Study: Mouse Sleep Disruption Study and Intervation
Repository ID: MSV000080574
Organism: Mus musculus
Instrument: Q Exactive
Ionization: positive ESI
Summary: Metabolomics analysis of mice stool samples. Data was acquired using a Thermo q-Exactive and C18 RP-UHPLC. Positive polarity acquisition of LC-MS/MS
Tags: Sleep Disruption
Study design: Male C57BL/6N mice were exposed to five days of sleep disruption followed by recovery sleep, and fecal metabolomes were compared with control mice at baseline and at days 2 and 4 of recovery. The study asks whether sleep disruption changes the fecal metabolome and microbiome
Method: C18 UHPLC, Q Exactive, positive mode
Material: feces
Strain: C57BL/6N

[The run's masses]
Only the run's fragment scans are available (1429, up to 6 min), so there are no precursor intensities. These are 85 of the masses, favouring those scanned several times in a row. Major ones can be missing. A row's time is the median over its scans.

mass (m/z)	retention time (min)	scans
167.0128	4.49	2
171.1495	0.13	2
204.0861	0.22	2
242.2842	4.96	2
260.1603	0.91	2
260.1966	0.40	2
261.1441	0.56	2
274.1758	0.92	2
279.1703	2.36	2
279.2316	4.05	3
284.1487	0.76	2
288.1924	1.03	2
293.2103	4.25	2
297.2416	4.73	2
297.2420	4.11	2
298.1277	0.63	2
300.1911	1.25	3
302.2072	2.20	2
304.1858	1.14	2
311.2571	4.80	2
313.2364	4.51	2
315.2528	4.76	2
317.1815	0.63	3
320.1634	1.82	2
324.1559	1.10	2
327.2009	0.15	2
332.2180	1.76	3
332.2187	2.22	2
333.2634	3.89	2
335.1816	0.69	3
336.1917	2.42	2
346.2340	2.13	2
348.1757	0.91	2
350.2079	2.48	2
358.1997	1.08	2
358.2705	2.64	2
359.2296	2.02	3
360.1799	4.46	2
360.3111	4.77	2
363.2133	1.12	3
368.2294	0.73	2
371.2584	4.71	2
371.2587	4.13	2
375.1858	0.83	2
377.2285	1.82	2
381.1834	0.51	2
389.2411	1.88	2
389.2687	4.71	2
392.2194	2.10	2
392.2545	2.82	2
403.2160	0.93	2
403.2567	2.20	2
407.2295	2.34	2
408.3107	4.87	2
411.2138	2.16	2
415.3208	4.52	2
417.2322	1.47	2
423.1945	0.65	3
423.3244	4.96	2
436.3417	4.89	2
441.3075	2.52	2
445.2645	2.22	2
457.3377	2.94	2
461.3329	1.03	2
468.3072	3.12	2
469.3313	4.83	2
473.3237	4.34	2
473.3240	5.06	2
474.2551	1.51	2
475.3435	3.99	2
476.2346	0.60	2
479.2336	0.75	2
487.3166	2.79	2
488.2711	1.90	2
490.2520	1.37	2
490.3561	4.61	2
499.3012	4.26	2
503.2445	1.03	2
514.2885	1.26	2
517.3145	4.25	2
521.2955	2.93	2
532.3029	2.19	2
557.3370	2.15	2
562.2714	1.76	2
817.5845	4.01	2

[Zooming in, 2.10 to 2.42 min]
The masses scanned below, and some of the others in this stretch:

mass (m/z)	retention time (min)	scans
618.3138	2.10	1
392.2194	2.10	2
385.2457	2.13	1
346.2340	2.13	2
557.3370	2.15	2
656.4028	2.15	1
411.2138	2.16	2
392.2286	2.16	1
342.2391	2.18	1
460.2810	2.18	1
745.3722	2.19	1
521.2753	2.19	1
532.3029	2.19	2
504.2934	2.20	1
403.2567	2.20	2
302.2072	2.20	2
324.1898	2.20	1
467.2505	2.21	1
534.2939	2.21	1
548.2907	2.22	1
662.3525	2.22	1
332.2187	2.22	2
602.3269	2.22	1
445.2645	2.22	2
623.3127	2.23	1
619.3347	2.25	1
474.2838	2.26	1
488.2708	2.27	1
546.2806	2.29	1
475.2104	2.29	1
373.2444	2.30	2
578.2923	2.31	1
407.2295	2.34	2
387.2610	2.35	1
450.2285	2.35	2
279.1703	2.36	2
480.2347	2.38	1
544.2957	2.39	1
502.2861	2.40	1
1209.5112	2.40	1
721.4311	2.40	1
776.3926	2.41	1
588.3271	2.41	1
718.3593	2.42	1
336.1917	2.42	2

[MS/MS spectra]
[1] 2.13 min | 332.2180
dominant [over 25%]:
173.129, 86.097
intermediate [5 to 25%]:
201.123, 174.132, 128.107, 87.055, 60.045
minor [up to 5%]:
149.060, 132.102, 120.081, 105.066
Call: C15H30N3O5+; most likely C15H29N3O5 as [M+H]+. No structure assigned. (p = 0.99). Class: Carboxylic acids and derivatives.
Fragment ions:
60.045 = C2H6NO+
86.097 = C5H12N+
87.055 = C3H7N2O+
128.107 = C7H14NO+
173.129 = C8H17N2O2+
201.123 = C9H17N2O3+
Structure candidates for C15H29N3O5 [M+H]+, most likely first:
Ser-Ile-Ile, CCC(C)C(NC(=O)C(NC(=O)C(N)CO)C(C)CC)C(=O)O, p=0.16
Ser-Ile-Leu, CCC(C)C(NC(=O)C(N)CO)C(=O)NC(CC(C)C)C(=O)O, p=0.10
Ser-Leu-Leu, CC(C)CC(NC(=O)C(CC(C)C)NC(=O)C(N)CO)C(=O)O, p=0.04
Ser-Leu-Ile, CCC(C)C(NC(=O)C(CC(C)C)NC(=O)C(N)CO)C(=O)O, p=0.04
something else, p=0.66

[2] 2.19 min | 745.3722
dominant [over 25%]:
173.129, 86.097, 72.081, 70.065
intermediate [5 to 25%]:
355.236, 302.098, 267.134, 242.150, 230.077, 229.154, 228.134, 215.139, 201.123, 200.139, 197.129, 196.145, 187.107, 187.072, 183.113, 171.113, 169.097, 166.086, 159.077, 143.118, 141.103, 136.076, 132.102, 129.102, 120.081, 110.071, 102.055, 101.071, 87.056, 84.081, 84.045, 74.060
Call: Fragments with one fitting formula: 141.103 C7H13N2O+, 136.076 C8H10NO+, 102.055 C4H8NO2+, 101.071 C4H9N2O+, 87.056 C3H7N2O+, 86.097 C5H12N+, 84.081 C5H10N+, 84.045 C4H6NO+, 74.060 C3H8NO+, 72.081 C4H10N+, 70.065 C4H8N+. Formula candidates: C35H57N2O15+ 0.49; C30H57N4O17+ 0.49. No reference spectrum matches.

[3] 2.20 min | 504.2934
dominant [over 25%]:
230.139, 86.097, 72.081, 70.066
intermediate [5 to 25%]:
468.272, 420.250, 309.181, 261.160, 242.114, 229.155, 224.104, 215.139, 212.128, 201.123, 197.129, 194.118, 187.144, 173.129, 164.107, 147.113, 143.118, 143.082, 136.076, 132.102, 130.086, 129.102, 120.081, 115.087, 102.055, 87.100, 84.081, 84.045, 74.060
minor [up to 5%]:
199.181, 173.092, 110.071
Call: Neutral losses: 2 H2O to 468.272. Fragments with one fitting formula: 164.107 C10H14NO+, 147.113 C6H15N2O2+, 143.082 C6H11N2O2+, 115.087 C5H11N2O+, 102.055 C4H8NO2+, 86.097 C5H12N+, 84.081 C5H10N+, 84.045 C4H6NO+, 74.060 C3H8NO+, 72.081 C4H10N+, 70.066 C4H8N+. Formula: undetermined. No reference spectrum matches.

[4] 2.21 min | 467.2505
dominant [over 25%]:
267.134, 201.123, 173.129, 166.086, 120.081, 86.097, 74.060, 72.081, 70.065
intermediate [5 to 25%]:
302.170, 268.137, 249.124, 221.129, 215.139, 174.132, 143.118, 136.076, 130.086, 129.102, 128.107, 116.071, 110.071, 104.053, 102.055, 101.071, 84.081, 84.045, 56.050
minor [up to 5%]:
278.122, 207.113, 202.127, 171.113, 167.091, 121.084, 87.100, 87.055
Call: C22H35N4O7+; most likely C22H34N4O7 as [M+H]+. No structure assigned. (p = 0.93).
Fragment ions:
56.050 = C3H6N+
70.065 = C4H8N+
72.081 = C4H10N+
74.060 = C3H8NO+
84.045 = C4H6NO+
84.081 = C5H10N+
86.097 = C5H12N+
87.055 = C3H7N2O+
101.071 = C4H9N2O+
102.055 = C4H8NO2+
110.071 = C5H8N3+
116.071 = C5H10NO2+
128.107 = C7H14NO+
130.086 = C6H12NO2+
136.076 = C8H10NO+
143.118 = C7H15N2O+
166.086 = C9H12NO2+
171.113 = C8H15N2O2+
173.129 = C8H17N2O2+
201.123 = C9H17N2O3+
207.113 = C11H15N2O2+
215.139 = C10H19N2O3+
221.129 = C12H17N2O2+
249.124 = C13H17N2O3+
267.134 = C13H19N2O4+
302.170 = C13H24N3O5+

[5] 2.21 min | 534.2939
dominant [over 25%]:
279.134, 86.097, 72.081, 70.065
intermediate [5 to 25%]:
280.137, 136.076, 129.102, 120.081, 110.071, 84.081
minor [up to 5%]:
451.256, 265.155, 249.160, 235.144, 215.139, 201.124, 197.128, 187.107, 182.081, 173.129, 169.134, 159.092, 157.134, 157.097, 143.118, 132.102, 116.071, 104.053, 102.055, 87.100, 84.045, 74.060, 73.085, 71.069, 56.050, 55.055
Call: Tentative composition C26H40N5O7+. (p = 0.81).
Fragment ions:
70.065 = C4H8N+
72.081 = C4H10N+
84.045 = C4H6NO+
84.081 = C5H10N+
86.097 = C5H12N+
110.071 = C5H8N3+
132.102 = C6H14NO2+
136.076 = C8H10NO+
157.097 = C7H13N2O2+
173.129 = C8H17N2O2+
201.124 = C9H17N2O3+
215.139 = C10H19N2O3+
235.144 = C13H19N2O2+
279.134 = C14H19N2O4+

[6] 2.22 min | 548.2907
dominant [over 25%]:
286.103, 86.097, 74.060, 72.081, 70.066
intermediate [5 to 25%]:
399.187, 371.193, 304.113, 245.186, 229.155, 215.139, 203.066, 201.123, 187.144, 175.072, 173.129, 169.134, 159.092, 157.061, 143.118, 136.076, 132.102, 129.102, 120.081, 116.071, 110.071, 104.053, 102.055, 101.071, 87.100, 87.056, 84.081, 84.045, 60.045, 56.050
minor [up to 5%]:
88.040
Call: Fragments with one fitting formula: 159.092 C10H11N2+, 143.118 C7H15N2O+, 116.071 C5H10NO2+, 102.055 C4H8NO2+, 101.071 C4H9N2O+, 87.056 C3H7N2O+, 86.097 C5H12N+, 84.081 C5H10N+, 84.045 C4H6NO+, 74.060 C3H8NO+, 72.081 C4H10N+, 70.066 C4H8N+, 60.045 C2H6NO+, 56.050 C3H6N+. Formula: undetermined. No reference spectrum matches.

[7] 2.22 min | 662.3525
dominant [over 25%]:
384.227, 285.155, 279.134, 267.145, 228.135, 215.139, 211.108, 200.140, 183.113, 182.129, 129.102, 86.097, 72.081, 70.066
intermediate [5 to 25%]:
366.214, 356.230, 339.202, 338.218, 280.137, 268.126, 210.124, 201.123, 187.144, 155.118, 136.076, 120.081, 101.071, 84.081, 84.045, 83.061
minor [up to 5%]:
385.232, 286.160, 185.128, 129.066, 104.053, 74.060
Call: C31H48N7O9+; most likely C31H47N7O9 as [M+H]+. No structure assigned. (p = 0.86).
Fragment ions:
70.066 = C4H8N+
72.081 = C4H10N+
74.060 = C3H8NO+
83.061 = C4H7N2+
84.045 = C4H6NO+
84.081 = C5H10N+
86.097 = C5H12N+
101.071 = C4H9N2O+
129.066 = C5H9N2O2+
136.076 = C8H10NO+
155.118 = C8H15N2O+
182.129 = C9H16N3O+
183.113 = C9H15N2O2+
185.128 = C9H17N2O2+
187.144 = C9H19N2O2+
200.140 = C9H18N3O2+
201.123 = C9H17N2O3+
210.124 = C10H16N3O2+
211.108 = C10H15N2O3+
215.139 = C10H19N2O3+
228.135 = C10H18N3O3+
268.126 = C7H18N5O6+
279.134 = C14H19N2O4+
Structure candidates for C31H47N7O9 [M+H]+, most likely first:
CC(C)C(NC(=O)C(N)CCC(N)=O)C(=O)NCC(=O)NC(C(=O)N1CCCC1C(=O)NC(Cc1ccc(O)cc1)C(=O)O)C(C)C (in silico), p=0.19
something else, p=0.81

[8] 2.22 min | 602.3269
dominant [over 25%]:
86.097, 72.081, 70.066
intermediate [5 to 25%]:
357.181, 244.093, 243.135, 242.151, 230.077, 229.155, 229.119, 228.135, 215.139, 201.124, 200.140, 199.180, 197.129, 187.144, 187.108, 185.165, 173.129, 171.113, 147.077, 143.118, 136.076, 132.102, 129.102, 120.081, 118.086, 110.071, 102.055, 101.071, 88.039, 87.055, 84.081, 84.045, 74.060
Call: Fragments with one fitting formula: 147.077 C5H11N2O3+, 132.102 C6H14NO2+, 118.086 C5H12NO2+, 102.055 C4H8NO2+, 101.071 C4H9N2O+, 88.039 C3H6NO2+, 87.055 C3H7N2O+, 86.097 C5H12N+, 84.081 C5H10N+, 84.045 C4H6NO+, 74.060 C3H8NO+, 72.081 C4H10N+, 70.066 C4H8N+. Formula: undetermined. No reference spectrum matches.

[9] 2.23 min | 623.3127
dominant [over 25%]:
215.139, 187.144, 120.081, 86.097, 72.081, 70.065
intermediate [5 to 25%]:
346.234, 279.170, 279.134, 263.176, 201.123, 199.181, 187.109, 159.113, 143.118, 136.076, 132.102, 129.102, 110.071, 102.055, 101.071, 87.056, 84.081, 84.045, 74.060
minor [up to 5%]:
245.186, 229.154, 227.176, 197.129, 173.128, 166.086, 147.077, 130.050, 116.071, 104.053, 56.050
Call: Fragments with one fitting formula: 102.055 C4H8NO2+, 101.071 C4H9N2O+, 87.056 C3H7N2O+, 86.097 C5H12N+, 84.081 C5H10N+, 84.045 C4H6NO+, 74.060 C3H8NO+, 72.081 C4H10N+, 70.065 C4H8N+. Formula: undetermined. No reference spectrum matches.

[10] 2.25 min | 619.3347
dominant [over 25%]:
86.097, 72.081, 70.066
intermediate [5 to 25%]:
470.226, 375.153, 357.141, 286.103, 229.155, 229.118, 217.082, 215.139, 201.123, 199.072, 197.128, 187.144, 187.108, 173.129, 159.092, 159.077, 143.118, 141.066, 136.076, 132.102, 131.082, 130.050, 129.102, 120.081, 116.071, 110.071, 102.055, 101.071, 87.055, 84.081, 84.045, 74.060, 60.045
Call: Fragments with one fitting formula: 159.092 C10H11N2+, 141.066 C6H9N2O2+, 131.082 C5H11N2O2+, 130.050 C5H8NO3+, 116.071 C5H10NO2+, 102.055 C4H8NO2+, 101.071 C4H9N2O+, 87.055 C3H7N2O+, 86.097 C5H12N+, 84.081 C5H10N+, 84.045 C4H6NO+, 74.060 C3H8NO+, 72.081 C4H10N+, 70.066 C4H8N+, 60.045 C2H6NO+. Formula: undetermined. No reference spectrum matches.

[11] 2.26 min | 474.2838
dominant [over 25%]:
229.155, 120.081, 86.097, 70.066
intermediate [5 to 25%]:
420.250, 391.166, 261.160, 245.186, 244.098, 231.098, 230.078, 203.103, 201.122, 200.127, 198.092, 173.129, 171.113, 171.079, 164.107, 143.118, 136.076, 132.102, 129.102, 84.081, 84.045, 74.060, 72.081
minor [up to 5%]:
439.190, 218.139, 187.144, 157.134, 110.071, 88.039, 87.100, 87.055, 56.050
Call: Fragments with one fitting formula: 86.097 C5H12N+, 84.081 C5H10N+, 84.045 C4H6NO+, 74.060 C3H8NO+, 72.081 C4H10N+, 70.066 C4H8N+. Formula: undetermined. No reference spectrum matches.

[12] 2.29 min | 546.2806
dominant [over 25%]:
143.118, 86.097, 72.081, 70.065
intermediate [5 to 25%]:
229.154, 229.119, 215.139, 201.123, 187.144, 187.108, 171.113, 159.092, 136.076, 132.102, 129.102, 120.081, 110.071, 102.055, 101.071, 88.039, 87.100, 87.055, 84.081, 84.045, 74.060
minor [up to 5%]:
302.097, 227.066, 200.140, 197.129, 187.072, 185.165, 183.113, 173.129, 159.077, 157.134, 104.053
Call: Tentative composition C23H40N5O10+. A better scan would help confirm this. (p = 0.70).
Fragment ions:
70.065 = C4H8N+
72.081 = C4H10N+
74.060 = C3H8NO+
84.045 = C4H6NO+
84.081 = C5H10N+
86.097 = C5H12N+
87.055 = C3H7N2O+
88.039 = C3H6NO2+
101.071 = C4H9N2O+
102.055 = C4H8NO2+
110.071 = C5H8N3+
132.102 = C6H14NO2+
136.076 = C8H10NO+
143.118 = C7H15N2O+
157.134 = C8H17N2O+
159.077 = C6H11N2O3+
159.092 = C10H11N2+
171.113 = C8H15N2O2+
173.129 = C8H17N2O2+
183.113 = C9H15N2O2+
185.165 = C10H21N2O+
187.072 = C7H11N2O4+
187.108 = C8H15N2O3+
187.144 = C9H19N2O2+
197.129 = C10H17N2O2+
201.123 = C9H17N2O3+
215.139 = C10H19N2O3+
227.066 = C9H11N2O5+
229.119 = C10H17N2O4+
229.154 = C11H21N2O3+
302.097 = C11H16N3O7+

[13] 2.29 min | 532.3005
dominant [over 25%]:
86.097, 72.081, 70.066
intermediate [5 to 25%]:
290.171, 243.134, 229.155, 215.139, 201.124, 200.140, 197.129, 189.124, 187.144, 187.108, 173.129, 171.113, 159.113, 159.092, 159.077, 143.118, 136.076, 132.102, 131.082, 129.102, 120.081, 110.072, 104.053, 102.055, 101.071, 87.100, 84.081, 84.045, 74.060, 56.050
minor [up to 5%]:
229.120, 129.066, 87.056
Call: Fragments with one fitting formula: 159.092 C10H11N2+, 131.082 C5H11N2O2+, 102.055 C4H8NO2+, 101.071 C4H9N2O+, 86.097 C5H12N+, 84.081 C5H10N+, 84.045 C4H6NO+, 74.060 C3H8NO+, 72.081 C4H10N+, 70.066 C4H8N+, 56.050 C3H6N+. Formula: undetermined. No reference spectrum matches.

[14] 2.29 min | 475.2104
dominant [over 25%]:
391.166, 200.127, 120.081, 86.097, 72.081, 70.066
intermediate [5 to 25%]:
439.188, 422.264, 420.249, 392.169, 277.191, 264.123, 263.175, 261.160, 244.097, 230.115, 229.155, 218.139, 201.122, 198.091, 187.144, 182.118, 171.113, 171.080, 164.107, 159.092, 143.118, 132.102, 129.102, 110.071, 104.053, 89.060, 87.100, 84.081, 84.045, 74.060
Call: Fragments with one fitting formula: 164.107 C10H14NO+, 159.092 C10H11N2+, 89.060 C4H9O2+, 86.097 C5H12N+, 84.081 C5H10N+, 84.045 C4H6NO+, 74.060 C3H8NO+, 72.081 C4H10N+, 70.066 C4H8N+. Formula candidates: C21H35N2O8S+ 0.14. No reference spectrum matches.

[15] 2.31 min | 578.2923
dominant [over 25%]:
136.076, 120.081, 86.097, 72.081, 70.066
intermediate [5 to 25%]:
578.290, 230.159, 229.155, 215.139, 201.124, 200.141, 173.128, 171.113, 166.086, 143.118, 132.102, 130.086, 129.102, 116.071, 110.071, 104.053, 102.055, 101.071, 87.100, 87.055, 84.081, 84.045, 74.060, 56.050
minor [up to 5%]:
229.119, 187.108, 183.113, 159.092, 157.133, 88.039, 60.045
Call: Tentative composition C26H40N7O8+. (p = 0.84). Class: Polypeptides. A better scan would help confirm this.
Fragment ions:
56.050 = C3H6N+
60.045 = C2H6NO+
70.066 = C4H8N+
72.081 = C4H10N+
74.060 = C3H8NO+
84.045 = C4H6NO+
84.081 = C5H10N+
86.097 = C5H12N+
87.055 = C3H7N2O+
88.039 = C3H6NO2+
101.071 = C4H9N2O+
102.055 = C4H8NO2+
110.071 = C5H8N3+
116.071 = C5H10NO2+
130.086 = C6H12NO2+
132.102 = C6H14NO2+
136.076 = C8H10NO+
143.118 = C7H15N2O+
157.133 = C8H17N2O+
159.092 = C10H11N2+
166.086 = C9H12NO2+
171.113 = C8H15N2O2+
173.128 = C8H17N2O2+
183.113 = C9H15N2O2+
187.108 = C8H15N2O3+
201.124 = C9H17N2O3+
215.139 = C10H19N2O3+
229.155 = C11H21N2O3+
578.290 = C26H40N7O8+ (precursor)

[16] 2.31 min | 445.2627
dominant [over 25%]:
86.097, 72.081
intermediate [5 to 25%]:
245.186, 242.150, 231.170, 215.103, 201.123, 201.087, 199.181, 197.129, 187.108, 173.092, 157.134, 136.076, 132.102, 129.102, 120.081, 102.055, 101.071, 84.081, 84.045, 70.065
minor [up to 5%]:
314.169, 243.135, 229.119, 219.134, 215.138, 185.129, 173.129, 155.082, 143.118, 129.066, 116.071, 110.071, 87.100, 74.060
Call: C20H37N4O7+; most likely C20H36N4O7 as [M+H]+. No structure assigned. (p = 0.97).
Fragment ions:
70.065 = C4H8N+
72.081 = C4H10N+
84.045 = C4H6NO+
84.081 = C5H10N+
86.097 = C5H12N+
101.071 = C4H9N2O+
102.055 = C4H8NO2+
110.071 = C5H8N3+
132.102 = C6H14NO2+
136.076 = C8H10NO+
155.082 = C7H11N2O2+
157.134 = C8H17N2O+
173.092 = C7H13N2O3+
185.129 = C9H17N2O2+
187.108 = C8H15N2O3+
197.129 = C10H17N2O2+
199.181 = C11H23N2O+
201.087 = C8H13N2O4+
201.123 = C9H17N2O3+
215.103 = C9H15N2O4+
215.138 = C10H19N2O3+
219.134 = C9H19N2O4+
229.119 = C10H17N2O4+
231.170 = C11H23N2O3+
242.150 = C11H20N3O3+
245.186 = C12H25N2O3+

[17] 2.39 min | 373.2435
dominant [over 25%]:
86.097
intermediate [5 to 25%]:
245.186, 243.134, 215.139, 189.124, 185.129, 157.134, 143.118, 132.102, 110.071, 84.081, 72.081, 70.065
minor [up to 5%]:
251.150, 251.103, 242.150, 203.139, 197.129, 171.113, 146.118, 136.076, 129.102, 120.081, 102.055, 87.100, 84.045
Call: C17H33N4O5+; most likely C17H32N4O5 as [M+H]+. No structure assigned. (p = 0.97). Class: Polypeptides.
Fragment ions:
70.065 = C4H8N+
72.081 = C4H10N+
84.081 = C5H10N+
86.097 = C5H12N+
110.071 = C5H8N3+
132.102 = C6H14NO2+
136.076 = C8H10NO+
143.118 = C7H15N2O+
157.134 = C8H17N2O+
171.113 = C8H15N2O2+
185.129 = C9H17N2O2+
189.124 = C8H17N2O3+
215.139 = C10H19N2O3+
243.134 = C11H19N2O4+
245.186 = C12H25N2O3+

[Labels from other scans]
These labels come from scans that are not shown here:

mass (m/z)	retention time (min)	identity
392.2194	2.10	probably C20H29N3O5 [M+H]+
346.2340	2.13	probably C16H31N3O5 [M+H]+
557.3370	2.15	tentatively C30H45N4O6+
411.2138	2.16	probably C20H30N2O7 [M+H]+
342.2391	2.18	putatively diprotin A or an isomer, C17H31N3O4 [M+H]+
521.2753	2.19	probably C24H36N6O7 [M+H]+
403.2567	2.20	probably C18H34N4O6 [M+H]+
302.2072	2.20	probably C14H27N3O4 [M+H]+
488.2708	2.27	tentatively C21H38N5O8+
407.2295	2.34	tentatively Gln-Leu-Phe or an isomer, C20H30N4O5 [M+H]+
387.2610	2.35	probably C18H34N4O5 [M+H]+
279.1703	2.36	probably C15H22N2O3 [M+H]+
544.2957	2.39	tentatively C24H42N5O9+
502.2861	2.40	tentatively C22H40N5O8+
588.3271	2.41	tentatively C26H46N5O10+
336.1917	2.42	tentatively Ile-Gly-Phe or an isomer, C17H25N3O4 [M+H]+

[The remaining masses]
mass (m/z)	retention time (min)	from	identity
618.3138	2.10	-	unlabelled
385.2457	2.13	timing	probably [M+H-H2O]+ of the molecule that gives 403.2567 (C18H34N4O6)
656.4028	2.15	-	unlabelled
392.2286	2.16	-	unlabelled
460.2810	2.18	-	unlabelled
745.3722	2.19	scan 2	unlabelled
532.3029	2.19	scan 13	unlabelled
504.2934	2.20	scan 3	unlabelled
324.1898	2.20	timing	probably [M+Na]+ of the molecule that gives 302.2072 (C14H27N3O4)
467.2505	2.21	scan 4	probably C22H34N4O7 [M+H]+
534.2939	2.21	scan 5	tentatively C26H40N5O7+
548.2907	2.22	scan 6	unlabelled
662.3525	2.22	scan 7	probably C31H47N7O9 [M+H]+
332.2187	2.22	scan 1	probably C15H29N3O5 [M+H]+
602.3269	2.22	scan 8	unlabelled
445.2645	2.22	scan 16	probably C20H36N4O7 [M+H]+
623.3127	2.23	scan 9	unlabelled
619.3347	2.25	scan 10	unlabelled
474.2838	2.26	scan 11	unlabelled
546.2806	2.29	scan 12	tentatively C23H40N5O10+
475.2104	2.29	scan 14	unlabelled
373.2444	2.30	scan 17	probably C17H32N4O5 [M+H]+
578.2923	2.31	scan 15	tentatively C26H40N7O8+
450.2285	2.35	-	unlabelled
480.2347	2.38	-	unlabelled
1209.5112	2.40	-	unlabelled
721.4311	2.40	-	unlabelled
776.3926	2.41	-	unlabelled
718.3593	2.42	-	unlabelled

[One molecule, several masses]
- At 2.20 min, 2 masses probably come from one molecule, C18H34N4O6: 403.2567 [M+H]+ and 385.2457 [M+H-H2O]+.
- At 2.20 min, 2 masses probably come from one molecule, C14H27N3O4: 302.2072 [M+H]+ and 324.1898 [M+Na]+.